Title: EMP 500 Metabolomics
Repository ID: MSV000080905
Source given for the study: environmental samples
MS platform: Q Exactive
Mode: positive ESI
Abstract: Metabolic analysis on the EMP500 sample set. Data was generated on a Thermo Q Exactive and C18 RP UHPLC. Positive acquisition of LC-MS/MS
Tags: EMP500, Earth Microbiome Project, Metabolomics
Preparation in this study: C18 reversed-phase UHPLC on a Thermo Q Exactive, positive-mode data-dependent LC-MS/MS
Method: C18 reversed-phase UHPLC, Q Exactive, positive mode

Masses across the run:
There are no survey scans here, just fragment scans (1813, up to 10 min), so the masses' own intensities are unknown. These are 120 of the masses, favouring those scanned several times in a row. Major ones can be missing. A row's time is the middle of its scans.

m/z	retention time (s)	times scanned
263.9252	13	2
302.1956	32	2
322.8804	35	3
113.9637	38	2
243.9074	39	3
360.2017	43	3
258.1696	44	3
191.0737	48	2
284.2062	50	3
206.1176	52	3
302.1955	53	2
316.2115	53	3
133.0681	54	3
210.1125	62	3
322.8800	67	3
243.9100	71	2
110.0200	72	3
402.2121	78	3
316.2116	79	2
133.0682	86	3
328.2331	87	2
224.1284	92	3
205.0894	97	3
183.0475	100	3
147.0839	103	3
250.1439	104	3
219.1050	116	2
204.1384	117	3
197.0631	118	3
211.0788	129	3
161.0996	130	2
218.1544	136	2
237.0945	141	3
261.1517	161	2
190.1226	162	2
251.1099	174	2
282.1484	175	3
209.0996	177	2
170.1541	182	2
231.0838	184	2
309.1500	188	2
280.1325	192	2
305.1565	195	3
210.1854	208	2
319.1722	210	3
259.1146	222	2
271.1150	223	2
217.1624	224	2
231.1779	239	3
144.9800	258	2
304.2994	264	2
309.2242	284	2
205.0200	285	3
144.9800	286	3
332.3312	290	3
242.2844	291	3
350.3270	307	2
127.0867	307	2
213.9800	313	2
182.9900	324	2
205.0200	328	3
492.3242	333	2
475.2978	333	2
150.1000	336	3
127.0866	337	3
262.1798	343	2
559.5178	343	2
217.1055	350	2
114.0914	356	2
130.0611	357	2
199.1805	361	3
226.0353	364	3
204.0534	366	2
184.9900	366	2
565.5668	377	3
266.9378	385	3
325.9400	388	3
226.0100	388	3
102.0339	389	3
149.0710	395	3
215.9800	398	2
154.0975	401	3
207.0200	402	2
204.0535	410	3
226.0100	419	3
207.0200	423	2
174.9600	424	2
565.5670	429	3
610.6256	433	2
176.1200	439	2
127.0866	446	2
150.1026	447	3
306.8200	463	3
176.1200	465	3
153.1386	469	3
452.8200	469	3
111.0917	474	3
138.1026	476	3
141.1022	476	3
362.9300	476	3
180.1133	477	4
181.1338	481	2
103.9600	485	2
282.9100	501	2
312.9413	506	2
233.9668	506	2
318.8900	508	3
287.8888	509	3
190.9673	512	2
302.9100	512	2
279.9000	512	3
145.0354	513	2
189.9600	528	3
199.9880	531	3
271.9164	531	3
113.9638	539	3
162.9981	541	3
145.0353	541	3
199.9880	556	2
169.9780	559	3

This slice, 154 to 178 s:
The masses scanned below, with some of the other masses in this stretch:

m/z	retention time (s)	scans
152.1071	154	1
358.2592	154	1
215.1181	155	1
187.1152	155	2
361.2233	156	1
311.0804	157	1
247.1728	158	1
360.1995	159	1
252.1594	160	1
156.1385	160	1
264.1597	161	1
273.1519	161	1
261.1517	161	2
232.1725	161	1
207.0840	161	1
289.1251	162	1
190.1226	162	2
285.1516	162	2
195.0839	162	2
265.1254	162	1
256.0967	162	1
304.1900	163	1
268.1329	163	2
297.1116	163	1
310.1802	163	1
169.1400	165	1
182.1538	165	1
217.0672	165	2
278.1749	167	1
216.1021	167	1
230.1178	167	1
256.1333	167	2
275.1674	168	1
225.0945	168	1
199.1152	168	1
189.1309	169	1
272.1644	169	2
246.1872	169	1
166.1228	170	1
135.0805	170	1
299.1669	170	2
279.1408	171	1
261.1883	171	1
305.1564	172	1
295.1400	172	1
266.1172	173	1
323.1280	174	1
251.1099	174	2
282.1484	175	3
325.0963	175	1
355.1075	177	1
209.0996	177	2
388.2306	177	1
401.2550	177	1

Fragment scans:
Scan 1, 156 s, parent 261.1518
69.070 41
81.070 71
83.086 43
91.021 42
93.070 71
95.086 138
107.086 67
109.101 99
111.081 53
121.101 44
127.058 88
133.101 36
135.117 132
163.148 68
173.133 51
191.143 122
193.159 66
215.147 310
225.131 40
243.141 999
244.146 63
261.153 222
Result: Ion formula probably C13H25O3S+. Confidence 0.87.
Peaks:
- m/z 69.070 C5H9+ (C8H16O3S lost)
- m/z 81.070 C6H9+ (C7H16O3S lost)
- m/z 83.086 C6H11+ (C7H14O3S lost)
- m/z 91.021 C3H7OS+ (C10H18O2 lost)
- m/z 93.070 C7H9+
- m/z 95.086 C7H11+ (C6H14O3S lost)
- m/z 107.086 C8H11+
- m/z 109.101 C8H13+ (C5H12O3S lost)
- m/z 111.081 C7H11O+ (C6H14O2S lost)
- m/z 121.101 C9H13+
- m/z 127.058 C7H11S+ (C6H14O3 lost)
- m/z 135.117 C10H15+
- m/z 163.148 C12H19+
- m/z 173.133 C13H17+
- m/z 191.143 C13H19O+
- m/z 193.159 C13H21O+
- m/z 215.147 C12H23OS+ (CH2O2 lost)
- m/z 243.141 C13H23O2S+ (H2O lost)
- m/z 261.153 precursor

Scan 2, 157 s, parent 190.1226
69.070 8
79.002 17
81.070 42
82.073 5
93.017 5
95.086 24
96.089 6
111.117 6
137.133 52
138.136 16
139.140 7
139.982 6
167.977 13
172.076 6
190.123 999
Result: Ion formula probably C12H16NO+.

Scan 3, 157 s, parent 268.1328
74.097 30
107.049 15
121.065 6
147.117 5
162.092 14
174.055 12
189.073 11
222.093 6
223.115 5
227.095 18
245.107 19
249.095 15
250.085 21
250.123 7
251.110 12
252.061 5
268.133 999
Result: Ion formula probably C17H18NO2+. This scan alone may not settle the call.

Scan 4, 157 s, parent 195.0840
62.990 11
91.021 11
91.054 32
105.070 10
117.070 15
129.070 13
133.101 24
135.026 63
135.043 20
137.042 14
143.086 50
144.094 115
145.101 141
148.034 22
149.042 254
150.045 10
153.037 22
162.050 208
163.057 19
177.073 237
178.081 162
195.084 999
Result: The ion is C11H15OS+. Confidence 1.00.
Peaks:
- m/z 62.990 CH3OS+ (C10H12 lost)
- m/z 91.021 C3H7OS+ (C8H8 lost)
- m/z 91.054 C7H7+ (C4H8OS lost)
- m/z 117.070 C9H9+ (C2H6OS lost)
- m/z 129.070 C10H9+
- m/z 133.101 C10H13+ (CH2OS lost)
- m/z 135.026 C8H7S+ (C3H8O lost)
- m/z 137.042 C8H9S+ (C3H6O lost)
- m/z 143.086 C11H11+
- m/z 144.094 C11H12+•
- m/z 145.101 C11H13+ (H2OS lost)
- m/z 149.042 C9H9S+ (C2H6O lost)
- m/z 153.037 C8H9OS+ (C3H6 lost)
- m/z 162.050 C10H10S+•
- m/z 163.057 C10H11S+ (CH4O lost)
- m/z 177.073 C11H13S+ (H2O lost)
- m/z 178.081 C11H14S+•
- m/z 195.084 precursor

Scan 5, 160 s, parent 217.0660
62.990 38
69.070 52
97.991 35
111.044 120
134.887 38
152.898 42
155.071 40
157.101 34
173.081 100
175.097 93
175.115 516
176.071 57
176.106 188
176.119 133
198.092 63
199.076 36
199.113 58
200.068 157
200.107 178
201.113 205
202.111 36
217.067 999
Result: The ion is C11H14NaOS+. This ion alone may not settle the call.

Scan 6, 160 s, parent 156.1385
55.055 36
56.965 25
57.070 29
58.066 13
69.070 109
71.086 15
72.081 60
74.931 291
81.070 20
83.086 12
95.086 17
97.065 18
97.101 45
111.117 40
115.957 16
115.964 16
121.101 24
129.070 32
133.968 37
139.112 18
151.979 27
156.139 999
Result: Ion formula probably C9H18NO+. This scan alone may not settle the call.

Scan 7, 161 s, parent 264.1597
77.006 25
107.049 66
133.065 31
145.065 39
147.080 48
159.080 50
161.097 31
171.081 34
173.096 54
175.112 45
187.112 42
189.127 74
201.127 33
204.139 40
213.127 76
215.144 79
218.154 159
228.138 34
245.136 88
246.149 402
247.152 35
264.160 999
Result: Ion C15H22NO3+, likely [M+H]+ of C15H21NO3; structure open. Confidence 0.83.
Peaks:
- m/z 107.049 C7H7O+ (C8H15NO2 lost)
- m/z 133.065 C9H9O+ (C6H13NO2 lost)
- m/z 145.065 C10H9O+ (C5H13NO2 lost)
- m/z 147.080 C10H11O+ (C5H11NO2 lost)
- m/z 159.080 C11H11O+ (C4H11NO2 lost)
- m/z 161.097 C11H13O+ (C4H9NO2 lost)
- m/z 171.081 C12H11O+
- m/z 173.096 C12H13O+ (C3H9NO2 lost)
- m/z 175.112 C12H15O+ (C3H7NO2 lost)
- m/z 187.112 C13H15O+ (C2H7NO2 lost)
- m/z 189.127 C13H17O+ (C2H5NO2 lost)
- m/z 201.127 C14H17O+ (CH5NO2 lost)
- m/z 204.139 C13H18NO+ (C2H4O2 lost)
- m/z 218.154 C14H20NO+ (CH2O2 lost)
- m/z 228.138 C15H18NO+ (2 H2O lost)
- m/z 246.149 C15H20NO2+ (H2O lost)
- m/z 264.160 precursor

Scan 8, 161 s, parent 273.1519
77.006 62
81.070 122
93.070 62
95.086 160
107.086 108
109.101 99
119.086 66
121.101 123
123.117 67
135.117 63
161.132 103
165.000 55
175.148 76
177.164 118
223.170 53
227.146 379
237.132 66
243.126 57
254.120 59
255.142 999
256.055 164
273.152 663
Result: Ion C14H25O3S+, likely [M+H]+ of C14H24O3S; structure open. Confidence 0.86.
Peaks:
- m/z 77.006 C2H5OS+ (C12H20O2 lost)
- m/z 81.070 C6H9+ (C8H16O3S lost)
- m/z 93.070 C7H9+ (C7H16O3S lost)
- m/z 95.086 C7H11+ (C7H14O3S lost)
- m/z 107.086 C8H11+ (C6H14O3S lost)
- m/z 109.101 C8H13+ (C6H12O3S lost)
- m/z 119.086 C9H11+
- m/z 121.101 C9H13+ (C5H12O3S lost)
- m/z 123.117 C9H15+ (C5H10O3S lost)
- m/z 135.117 C10H15+ (C4H10O3S lost)
- m/z 161.132 C12H17+
- m/z 175.148 C13H19+
- m/z 177.164 C13H21+ (CH4O3S lost)
- m/z 223.170 C14H23O2+ (H2OS lost)
- m/z 227.146 C13H23OS+ (CH2O2 lost)
- m/z 237.132 C14H21OS+ (2 H2O lost)
- m/z 255.142 C14H23O2S+ (H2O lost)
- m/z 273.152 precursor

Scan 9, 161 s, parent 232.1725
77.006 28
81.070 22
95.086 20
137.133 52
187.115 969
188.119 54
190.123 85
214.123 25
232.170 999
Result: Ion formula probably C15H22NO+.

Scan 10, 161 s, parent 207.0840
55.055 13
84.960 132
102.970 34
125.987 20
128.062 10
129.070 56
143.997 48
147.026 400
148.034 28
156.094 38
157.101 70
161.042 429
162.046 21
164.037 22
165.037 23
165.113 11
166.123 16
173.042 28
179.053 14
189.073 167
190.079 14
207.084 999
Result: The ion is C12H15OS+. Confidence 0.98.
Peaks:
- m/z 129.070 C10H9+ (C2H6OS lost)
- m/z 147.026 C9H7S+ (C3H8O lost)
- m/z 157.101 C12H13+ (H2OS lost)
- m/z 161.042 C10H9S+ (C2H6O lost)
- m/z 165.037 C9H9OS+ (C3H6 lost)
- m/z 173.042 C11H9S+
- m/z 189.073 C12H13S+ (H2O lost)
- m/z 207.084 precursor

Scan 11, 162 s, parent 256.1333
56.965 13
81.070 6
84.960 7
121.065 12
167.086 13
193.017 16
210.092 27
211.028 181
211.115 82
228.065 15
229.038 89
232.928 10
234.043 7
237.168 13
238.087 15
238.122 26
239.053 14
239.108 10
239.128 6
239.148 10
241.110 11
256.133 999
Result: Ion formula probably C16H18NO2+.

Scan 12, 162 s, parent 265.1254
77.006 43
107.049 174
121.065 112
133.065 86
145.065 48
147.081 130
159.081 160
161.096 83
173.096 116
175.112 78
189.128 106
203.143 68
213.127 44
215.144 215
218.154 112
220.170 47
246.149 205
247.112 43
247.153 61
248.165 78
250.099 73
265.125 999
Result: Ion formula probably C15H21O2S+. Confidence 0.55.
Peaks:
- m/z 77.006 C2H5OS+ (C13H16O lost)
- m/z 107.049 C7H7O+ (C8H14OS lost)
- m/z 121.065 C8H9O+ (C7H12OS lost)
- m/z 133.065 C9H9O+ (C6H12OS lost)
- m/z 145.065 C10H9O+ (C5H12OS lost)
- m/z 147.081 C10H11O+ (C5H10OS lost)
- m/z 159.081 C11H11O+ (C4H10OS lost)
- m/z 161.096 C11H13O+ (C4H8OS lost)
- m/z 173.096 C12H13O+ (C3H8OS lost)
- m/z 175.112 C12H15O+ (C3H6OS lost)
- m/z 189.128 C13H17O+ (C2H4OS lost)
- m/z 203.143 C14H19O+ (CH2OS lost)
- m/z 213.127 C15H17O+
- m/z 215.144 C15H19O+ (H2OS lost)
- m/z 265.125 precursor

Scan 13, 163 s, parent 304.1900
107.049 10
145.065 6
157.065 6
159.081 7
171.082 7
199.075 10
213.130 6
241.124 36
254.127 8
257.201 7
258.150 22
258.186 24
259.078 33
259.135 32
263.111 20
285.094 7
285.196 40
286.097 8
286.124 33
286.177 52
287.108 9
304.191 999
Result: Ion formula probably C18H26NO3+. This scan alone may not settle the call.

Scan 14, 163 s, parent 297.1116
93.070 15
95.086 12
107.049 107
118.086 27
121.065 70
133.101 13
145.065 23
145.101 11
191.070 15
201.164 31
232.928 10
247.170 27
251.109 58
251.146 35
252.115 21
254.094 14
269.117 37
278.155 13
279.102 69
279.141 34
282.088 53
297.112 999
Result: The ion is C18H17O4+. Confidence 0.95.
Peaks:
- m/z 93.070 C7H9+
- m/z 95.086 C7H11+
- m/z 107.049 C7H7O+ (C11H10O3 lost)
- m/z 121.065 C8H9O+ (C10H8O3 lost)
- m/z 133.101 C10H13+ (C8H4O4 lost)
- m/z 145.065 C10H9O+ (C8H8O3 lost)
- m/z 145.101 C11H13+ (C7H4O4 lost)
- m/z 191.070 C11H11O3+ (C7H6O lost)
- m/z 254.094 C16H14O3+•
- m/z 269.117 C17H17O3+ (CO lost)
- m/z 279.102 C18H15O3+ (H2O lost)
- m/z 282.088 C17H14O4+•
- m/z 297.112 precursor

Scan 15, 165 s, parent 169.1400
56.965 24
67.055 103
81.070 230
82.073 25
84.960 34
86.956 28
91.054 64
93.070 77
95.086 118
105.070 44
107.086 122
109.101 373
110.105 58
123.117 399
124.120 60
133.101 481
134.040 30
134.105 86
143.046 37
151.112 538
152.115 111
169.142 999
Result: No formula scored well. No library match.

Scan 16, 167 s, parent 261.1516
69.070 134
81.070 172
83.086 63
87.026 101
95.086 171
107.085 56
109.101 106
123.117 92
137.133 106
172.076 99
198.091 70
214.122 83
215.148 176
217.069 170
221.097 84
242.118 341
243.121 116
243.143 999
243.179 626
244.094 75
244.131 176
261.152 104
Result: Low-mass fragments fit 137.133 C10H17+, 123.117 C9H15+, 109.101 C8H13+, 95.086 C7H11+, 83.086 C6H11+, 81.070 C6H9+, 69.070 C5H9+. No formula scored well. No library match.

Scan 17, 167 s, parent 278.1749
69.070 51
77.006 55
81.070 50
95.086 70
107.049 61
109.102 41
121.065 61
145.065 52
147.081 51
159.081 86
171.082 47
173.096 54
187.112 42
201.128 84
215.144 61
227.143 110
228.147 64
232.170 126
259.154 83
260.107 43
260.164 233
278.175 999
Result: The ion is C16H24NO3+. Confidence 1.00.
Peaks:
- m/z 69.070 C5H9+
- m/z 81.070 C6H9+ (C10H15NO3 lost)
- m/z 95.086 C7H11+ (C9H13NO3 lost)
- m/z 107.049 C7H7O+ (C9H17NO2 lost)
- m/z 109.102 C8H13+ (C8H11NO3 lost)
- m/z 121.065 C8H9O+ (C8H15NO2 lost)
- m/z 145.065 C10H9O+ (C6H15NO2 lost)
- m/z 147.081 C10H11O+ (C6H13NO2 lost)
- m/z 159.081 C11H11O+ (C5H13NO2 lost)
- m/z 173.096 C12H13O+ (C4H11NO2 lost)
- m/z 187.112 C13H15O+ (C3H9NO2 lost)
- m/z 201.128 C14H17O+ (C2H7NO2 lost)
- m/z 215.144 C15H19O+ (CH5NO2 lost)
- m/z 232.170 C15H22NO+ (CH2O2 lost)
- m/z 260.164 C16H22NO2+ (H2O lost)
- m/z 278.175 precursor

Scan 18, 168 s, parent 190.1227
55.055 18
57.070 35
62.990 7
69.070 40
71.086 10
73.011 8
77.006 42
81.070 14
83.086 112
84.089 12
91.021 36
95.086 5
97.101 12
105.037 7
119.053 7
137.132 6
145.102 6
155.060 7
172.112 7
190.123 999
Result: The ion is C12H16NO+. Confidence 0.99.
Peaks:
- m/z 55.055 C4H7+ (C8H9NO lost)
- m/z 57.070 C4H9+ (C8H7NO lost)
- m/z 69.070 C5H9+ (C7H7NO lost)
- m/z 71.086 C5H11+ (C7H5NO lost)
- m/z 81.070 C6H9+ (C6H7NO lost)
- m/z 83.086 C6H11+ (C6H5NO lost)
- m/z 95.086 C7H11+ (C5H5NO lost)
- m/z 97.101 C7H13+ (C5H3NO lost)
- m/z 145.102 C11H13+ (CH3NO lost)
- m/z 172.112 C12H14N+ (H2O lost)
- m/z 190.123 precursor

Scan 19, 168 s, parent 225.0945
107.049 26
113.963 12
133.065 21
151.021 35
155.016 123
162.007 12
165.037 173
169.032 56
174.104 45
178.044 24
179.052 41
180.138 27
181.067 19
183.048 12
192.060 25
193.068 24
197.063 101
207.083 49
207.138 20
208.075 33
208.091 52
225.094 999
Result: Ion C12H17O2S+, likely [M+H]+ of C12H16O2S; structure open. Confidence 0.77.
Peaks:
- m/z 107.049 C7H7O+ (C5H10OS lost)
- m/z 133.065 C9H9O+ (C3H8OS lost)
- m/z 151.021 C8H7OS+ (C4H10O lost)
- m/z 155.016 C7H7O2S+ (C5H10 lost)
- m/z 165.037 C9H9OS+ (C3H8O lost)
- m/z 169.032 C8H9O2S+ (C4H8 lost)
- m/z 174.104 C12H14O+•
- m/z 178.044 C10H10OS+•
- m/z 179.052 C10H11OS+ (C2H6O lost)
- m/z 183.048 C9H11O2S+ (C3H6 lost)
- m/z 192.060 C11H12OS+•
- m/z 193.068 C11H13OS+ (CH4O lost)
- m/z 197.063 C10H13O2S+ (C2H4 lost)
- m/z 207.083 C12H15OS+ (H2O lost)
- m/z 208.091 C12H16OS+•
- m/z 225.094 precursor

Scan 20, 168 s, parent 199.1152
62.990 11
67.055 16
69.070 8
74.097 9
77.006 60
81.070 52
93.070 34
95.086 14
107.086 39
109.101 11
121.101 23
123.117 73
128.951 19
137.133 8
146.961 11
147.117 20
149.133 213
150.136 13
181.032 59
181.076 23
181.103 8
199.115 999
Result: The ion is C11H19OS+. Confidence 0.99.
Peaks:
- m/z 62.990 CH3OS+ (C10H16 lost)
- m/z 67.055 C5H7+ (C6H12OS lost)
- m/z 77.006 C2H5OS+ (C9H14 lost)
- m/z 81.070 C6H9+ (C5H10OS lost)
- m/z 93.070 C7H9+ (C4H10OS lost)
- m/z 95.086 C7H11+ (C4H8OS lost)
- m/z 107.086 C8H11+ (C3H8OS lost)
- m/z 109.101 C8H13+ (C3H6OS lost)
- m/z 121.101 C9H13+ (C2H6OS lost)
- m/z 123.117 C9H15+ (C2H4OS lost)
- m/z 147.117 C11H15+
- m/z 149.133 C11H17+ (H2OS lost)
- m/z 199.115 precursor

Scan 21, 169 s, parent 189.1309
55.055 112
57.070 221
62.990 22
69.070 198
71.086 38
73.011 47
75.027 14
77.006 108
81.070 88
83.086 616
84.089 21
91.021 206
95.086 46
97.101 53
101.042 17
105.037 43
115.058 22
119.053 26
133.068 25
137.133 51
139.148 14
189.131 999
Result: The ion is C10H21OS+. Confidence 1.00.
Peaks:
- m/z 55.055 C4H7+ (C6H14OS lost)
- m/z 57.070 C4H9+ (C6H12OS lost)
- m/z 69.070 C5H9+ (C5H12OS lost)
- m/z 71.086 C5H11+ (C5H10OS lost)
- m/z 73.011 C3H5S+ (C7H16O lost)
- m/z 77.006 C2H5OS+ (C8H16 lost)
- m/z 81.070 C6H9+
- m/z 83.086 C6H11+ (C4H10OS lost)
- m/z 91.021 C3H7OS+ (C7H14 lost)
- m/z 95.086 C7H11+
- m/z 97.101 C7H13+ (C3H8OS lost)
- m/z 105.037 C4H9OS+ (C6H12 lost)
- m/z 119.053 C5H11OS+ (C5H10 lost)
- m/z 133.068 C6H13OS+ (C4H8 lost)
- m/z 137.133 C10H17+
- m/z 189.131 precursor

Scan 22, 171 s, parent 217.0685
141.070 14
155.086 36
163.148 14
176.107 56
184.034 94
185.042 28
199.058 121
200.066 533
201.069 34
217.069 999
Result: Ion C13H13OS+, likely [M+H]+ of C13H12OS; structure open. Confidence 0.76.
Peaks:
- m/z 155.086 C12H11+ (CH2OS lost)
- m/z 184.034 C12H8S+•
- m/z 185.042 C12H9S+ (CH4O lost)
- m/z 199.058 C13H11S+ (H2O lost)
- m/z 200.066 C13H12S+•
- m/z 217.069 precursor
Ranked candidates for C13H12OS [M+H]+:
- 1-methylsulfinyl-4-phenylbenzene, CS(=O)c1ccc(-c2ccccc2)cc1 (8%)
- 1-methylsulfinyl-2-phenylbenzene, CS(=O)c1ccccc1-c1ccccc1 (6%)
- none of these (86%)

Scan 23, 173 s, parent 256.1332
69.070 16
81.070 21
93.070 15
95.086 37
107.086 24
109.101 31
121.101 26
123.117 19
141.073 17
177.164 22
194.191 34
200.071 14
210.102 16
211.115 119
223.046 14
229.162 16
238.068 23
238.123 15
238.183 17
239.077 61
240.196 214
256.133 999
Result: The ion is C16H18NO2+. This scan alone may not settle the call.

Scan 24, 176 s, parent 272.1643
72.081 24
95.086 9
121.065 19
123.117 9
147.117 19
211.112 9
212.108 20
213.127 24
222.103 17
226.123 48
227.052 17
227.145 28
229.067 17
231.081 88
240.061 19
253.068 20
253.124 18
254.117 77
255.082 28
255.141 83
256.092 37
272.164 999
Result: The ion is C17H22NO2+. This scan alone may not settle the call.

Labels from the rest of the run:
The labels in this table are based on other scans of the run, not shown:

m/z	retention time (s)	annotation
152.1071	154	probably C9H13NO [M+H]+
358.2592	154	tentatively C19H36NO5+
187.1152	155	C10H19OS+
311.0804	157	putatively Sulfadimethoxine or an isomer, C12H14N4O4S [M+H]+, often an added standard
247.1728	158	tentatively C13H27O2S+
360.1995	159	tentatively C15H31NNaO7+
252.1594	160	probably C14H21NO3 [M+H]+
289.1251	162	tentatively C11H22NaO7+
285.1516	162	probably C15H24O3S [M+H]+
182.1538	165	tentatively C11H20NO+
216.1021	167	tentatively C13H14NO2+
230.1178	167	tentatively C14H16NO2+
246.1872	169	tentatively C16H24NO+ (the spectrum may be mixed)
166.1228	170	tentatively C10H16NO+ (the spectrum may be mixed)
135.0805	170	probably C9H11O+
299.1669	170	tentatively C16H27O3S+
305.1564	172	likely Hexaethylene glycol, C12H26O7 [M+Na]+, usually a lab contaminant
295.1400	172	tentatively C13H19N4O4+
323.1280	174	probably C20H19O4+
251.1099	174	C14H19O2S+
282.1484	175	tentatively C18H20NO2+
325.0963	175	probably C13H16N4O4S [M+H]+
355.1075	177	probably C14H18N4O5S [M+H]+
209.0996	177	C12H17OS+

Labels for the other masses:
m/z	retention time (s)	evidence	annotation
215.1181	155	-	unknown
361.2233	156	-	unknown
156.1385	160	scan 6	tentatively C9H18NO+
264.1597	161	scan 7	probably C15H21NO3 [M+H]+
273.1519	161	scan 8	probably C14H24O3S [M+H]+
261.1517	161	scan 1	tentatively C13H25O3S+
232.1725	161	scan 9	tentatively C15H22NO+
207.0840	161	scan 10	C12H15OS+
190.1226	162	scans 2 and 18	tentatively C12H16NO+
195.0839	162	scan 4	C11H15OS+
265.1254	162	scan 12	tentatively C15H21O2S+
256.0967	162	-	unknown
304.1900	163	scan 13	tentatively C18H26NO3+
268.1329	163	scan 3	tentatively C17H18NO2+
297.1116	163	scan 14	C18H17O4+
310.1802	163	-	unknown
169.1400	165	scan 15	unknown
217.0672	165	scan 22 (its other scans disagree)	probably C13H12OS [M+H]+
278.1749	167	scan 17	C16H24NO3+
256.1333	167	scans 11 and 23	tentatively C16H18NO2+
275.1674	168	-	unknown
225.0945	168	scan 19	probably C12H16O2S [M+H]+
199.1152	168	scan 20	C11H19OS+
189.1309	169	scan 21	C10H21OS+
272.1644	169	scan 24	probably C17H22NO2+
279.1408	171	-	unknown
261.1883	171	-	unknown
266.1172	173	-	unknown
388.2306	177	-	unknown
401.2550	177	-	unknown